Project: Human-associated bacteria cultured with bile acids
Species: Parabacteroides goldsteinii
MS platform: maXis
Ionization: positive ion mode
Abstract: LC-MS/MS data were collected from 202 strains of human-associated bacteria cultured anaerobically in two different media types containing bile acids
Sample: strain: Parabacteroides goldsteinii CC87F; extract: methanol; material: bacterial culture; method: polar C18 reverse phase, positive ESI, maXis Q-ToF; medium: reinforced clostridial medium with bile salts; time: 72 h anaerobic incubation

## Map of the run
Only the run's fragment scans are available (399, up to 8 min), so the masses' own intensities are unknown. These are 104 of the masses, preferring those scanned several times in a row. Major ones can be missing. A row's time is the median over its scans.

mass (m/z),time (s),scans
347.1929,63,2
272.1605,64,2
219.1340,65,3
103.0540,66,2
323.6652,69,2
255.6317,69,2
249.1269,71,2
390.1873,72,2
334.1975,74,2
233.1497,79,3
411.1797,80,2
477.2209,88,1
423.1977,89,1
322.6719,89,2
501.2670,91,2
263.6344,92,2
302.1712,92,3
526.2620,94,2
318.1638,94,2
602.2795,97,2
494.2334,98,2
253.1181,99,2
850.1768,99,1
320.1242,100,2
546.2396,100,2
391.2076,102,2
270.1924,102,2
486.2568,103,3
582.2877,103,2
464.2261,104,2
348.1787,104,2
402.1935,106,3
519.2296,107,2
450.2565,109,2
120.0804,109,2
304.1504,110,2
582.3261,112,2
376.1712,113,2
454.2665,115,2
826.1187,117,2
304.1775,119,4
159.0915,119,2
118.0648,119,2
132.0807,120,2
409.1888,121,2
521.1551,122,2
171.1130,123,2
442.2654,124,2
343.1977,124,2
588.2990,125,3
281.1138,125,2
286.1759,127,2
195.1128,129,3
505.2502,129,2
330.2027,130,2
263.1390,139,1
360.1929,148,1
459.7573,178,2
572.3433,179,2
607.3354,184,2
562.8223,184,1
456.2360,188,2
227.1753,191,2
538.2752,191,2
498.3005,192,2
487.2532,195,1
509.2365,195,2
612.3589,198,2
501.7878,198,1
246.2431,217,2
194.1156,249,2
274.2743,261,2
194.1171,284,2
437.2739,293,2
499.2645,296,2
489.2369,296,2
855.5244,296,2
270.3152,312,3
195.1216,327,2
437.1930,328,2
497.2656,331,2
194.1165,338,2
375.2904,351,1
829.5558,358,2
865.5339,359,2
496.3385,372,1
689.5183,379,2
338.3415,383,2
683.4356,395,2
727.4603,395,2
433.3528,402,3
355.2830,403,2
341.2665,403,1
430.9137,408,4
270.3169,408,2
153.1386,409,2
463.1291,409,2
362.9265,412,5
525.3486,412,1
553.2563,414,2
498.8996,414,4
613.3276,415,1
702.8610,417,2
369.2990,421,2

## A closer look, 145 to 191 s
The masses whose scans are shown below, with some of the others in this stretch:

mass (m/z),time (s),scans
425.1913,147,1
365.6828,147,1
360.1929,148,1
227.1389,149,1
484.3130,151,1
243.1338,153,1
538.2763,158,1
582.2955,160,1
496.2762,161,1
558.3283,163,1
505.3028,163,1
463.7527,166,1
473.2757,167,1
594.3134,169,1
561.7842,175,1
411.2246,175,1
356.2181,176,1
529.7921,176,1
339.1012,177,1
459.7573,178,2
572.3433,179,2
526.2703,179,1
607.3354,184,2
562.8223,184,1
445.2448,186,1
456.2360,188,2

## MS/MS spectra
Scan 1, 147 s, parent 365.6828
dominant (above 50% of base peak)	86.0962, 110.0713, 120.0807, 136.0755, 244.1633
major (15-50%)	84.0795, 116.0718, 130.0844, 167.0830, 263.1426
Low-mass fragments fit 120.0807 C8H10N+, 86.0962 C5H12N+.

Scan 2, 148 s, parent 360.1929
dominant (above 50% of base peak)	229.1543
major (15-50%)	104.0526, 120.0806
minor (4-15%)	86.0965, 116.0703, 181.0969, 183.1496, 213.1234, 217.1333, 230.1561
C16H30N3O4S+; most likely C16H29N3O4S as [M+H]+. No structure assigned. Confidence 0.92.
Possible structures for C16H29N3O4S [M+H]+ (probability): Met-Pro-Ile, CCC(C)C(NC(=O)C1CCCN1C(=O)C(N)CCSC)C(=O)O 26%; Met-Pro-Leu, CSCCC(N)C(=O)N1CCCC1C(=O)NC(CC(C)C)C(=O)O 21%; something else 53%
Annotated peaks: 86.0965 C5H12N+; 104.0526 C4H10NS+; 116.0703 C5H10NO2+; 120.0806 C8H10N+; 181.0969 C9H13N2O2+; 183.1496 C10H19N2O+; 213.1234 C10H17N2O3+; 217.1333 C13H17N2O+; 229.1543 C11H21N2O3+

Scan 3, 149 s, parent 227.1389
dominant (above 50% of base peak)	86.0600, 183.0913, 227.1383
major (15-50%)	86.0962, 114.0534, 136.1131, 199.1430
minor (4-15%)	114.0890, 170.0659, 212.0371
Ion formula C11H19N2O3+; adduct and structure open. This scan alone may not settle the call. Much of the strong signal is not assigned to this ion.

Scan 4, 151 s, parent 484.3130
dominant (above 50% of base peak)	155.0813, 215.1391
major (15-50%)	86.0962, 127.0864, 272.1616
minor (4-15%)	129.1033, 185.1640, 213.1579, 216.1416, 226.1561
Tentatively CC(C)CC(NC(=O)C(N)C(C)C)C(=O)NCC(=O)N1CCCC1C(=O)NC(C(=O)O)C(C)C or a related isomer (C23H41N5O6, [M+H]+). Confidence 0.50. Likely class: Polypeptides.
Possible structures for C23H41N5O6 [M+H]+ (probability): CC(C)CC(NC(=O)C(N)C(C)C)C(=O)NCC(=O)N1CCCC1C(=O)NC(C(=O)O)C(C)C 20%; CCC(C)C(NC(=O)C(N)C(C)C)C(=O)NCC(=O)N1CCCC1C(=O)NC(C(=O)O)C(C)C (in silico) 4%; CCC(C)C(N)C(=O)NC(C(=O)NCC(=O)N1CCCC1C(=O)NC(C(=O)O)C(C)C)C(C)C (in silico) 3%; something else 73%
Annotated peaks: 86.0962 C5H12N+; 127.0864 C6H11N2O+; 155.0813 C7H11N2O2+; 185.1640 C10H21N2O+; 215.1391 C10H19N2O3+

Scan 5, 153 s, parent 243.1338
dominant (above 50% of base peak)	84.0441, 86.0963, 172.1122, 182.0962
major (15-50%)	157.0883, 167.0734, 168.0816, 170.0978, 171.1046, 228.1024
Ion formula C11H19N2O4+; adduct and structure open. This scan alone may not settle the call. Much of the strong signal is not assigned to this ion.

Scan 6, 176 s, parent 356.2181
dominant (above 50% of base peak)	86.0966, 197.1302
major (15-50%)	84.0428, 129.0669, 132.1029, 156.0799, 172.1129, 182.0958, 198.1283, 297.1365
Tentative composition C17H30N3O5+.

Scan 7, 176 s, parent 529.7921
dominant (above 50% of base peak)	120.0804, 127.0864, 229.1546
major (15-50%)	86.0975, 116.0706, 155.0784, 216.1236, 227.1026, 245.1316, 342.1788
Low-mass fragments fit 120.0804 C8H10N+, 116.0706 C5H10NO2+.

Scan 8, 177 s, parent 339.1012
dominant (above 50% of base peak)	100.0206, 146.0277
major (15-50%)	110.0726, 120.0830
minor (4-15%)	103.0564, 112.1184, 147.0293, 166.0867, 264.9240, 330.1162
Tentative composition C15H19N2O5S+.

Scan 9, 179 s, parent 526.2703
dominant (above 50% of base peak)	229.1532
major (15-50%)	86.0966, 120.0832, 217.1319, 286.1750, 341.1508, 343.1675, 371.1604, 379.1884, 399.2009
Low-mass fragments fit 86.0966 C5H12N+.

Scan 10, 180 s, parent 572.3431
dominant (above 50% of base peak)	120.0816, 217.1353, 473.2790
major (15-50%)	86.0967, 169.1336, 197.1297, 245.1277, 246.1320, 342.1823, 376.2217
Tentative composition C30H46N5O6+. Confidence 0.55.
Possible structures for C30H45N5O6 [M+H]+ (probability): CC(C)CC(NC(=O)C(Cc1ccccc1)NC(=O)C1CCCN1C(=O)C1CCCN1C(=O)C(N)C(C)C)C(=O)O 6%; CCC(C)C(NC(=O)C(Cc1ccccc1)NC(=O)C1CCCN1C(=O)C1CCCN1)C(=O)NC(C(=O)O)C(C)C 4%; something else 90%
Annotated peaks: 86.0967 C5H12N+; 120.0816 C8H10N+; 169.1336 C9H17N2O+; 245.1277 C14H17N2O2+; 342.1823 C19H24N3O3+; 376.2217 C20H30N3O4+

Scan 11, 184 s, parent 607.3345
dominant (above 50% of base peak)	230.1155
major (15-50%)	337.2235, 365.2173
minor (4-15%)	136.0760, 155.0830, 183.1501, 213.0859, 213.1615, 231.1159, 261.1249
Low-mass fragments fit 136.0760 C8H10NO+.

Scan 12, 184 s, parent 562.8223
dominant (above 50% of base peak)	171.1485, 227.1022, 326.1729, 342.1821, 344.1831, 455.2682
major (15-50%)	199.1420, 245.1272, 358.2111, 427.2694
No confident match or formula.

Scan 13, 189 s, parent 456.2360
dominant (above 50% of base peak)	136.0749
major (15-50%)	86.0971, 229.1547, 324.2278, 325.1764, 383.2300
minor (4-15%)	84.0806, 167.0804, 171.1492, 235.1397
Low-mass fragments fit 86.0971 C5H12N+, 84.0806 C5H10N+.

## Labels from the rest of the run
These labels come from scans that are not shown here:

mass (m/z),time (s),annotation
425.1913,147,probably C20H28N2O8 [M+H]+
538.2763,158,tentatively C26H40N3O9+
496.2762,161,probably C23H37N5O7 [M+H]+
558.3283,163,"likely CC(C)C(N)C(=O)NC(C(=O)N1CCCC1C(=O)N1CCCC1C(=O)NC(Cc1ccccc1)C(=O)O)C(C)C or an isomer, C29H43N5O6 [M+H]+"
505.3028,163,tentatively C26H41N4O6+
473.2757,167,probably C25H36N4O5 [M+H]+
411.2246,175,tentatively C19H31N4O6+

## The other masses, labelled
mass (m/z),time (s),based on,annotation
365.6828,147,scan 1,unknown
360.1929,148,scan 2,probably C16H29N3O4S [M+H]+
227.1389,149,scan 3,probably C11H19N2O3+ (the spectrum may be mixed)
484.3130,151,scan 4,"tentatively CC(C)CC(NC(=O)C(N)C(C)C)C(=O)NCC(=O)N1CCCC1C(=O)NC(C(=O)O)C(C)C or an isomer, C23H41N5O6 [M+H]+"
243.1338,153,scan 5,probably C11H19N2O4+ (the spectrum may be mixed)
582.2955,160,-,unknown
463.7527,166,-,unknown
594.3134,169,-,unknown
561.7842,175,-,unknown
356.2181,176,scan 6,tentatively C17H30N3O5+
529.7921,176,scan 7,unknown
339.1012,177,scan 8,tentatively C15H19N2O5S+
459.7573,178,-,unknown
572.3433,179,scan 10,tentatively C30H46N5O6+
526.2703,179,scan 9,unknown
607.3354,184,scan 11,unknown
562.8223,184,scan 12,unknown
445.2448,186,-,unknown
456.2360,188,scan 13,unknown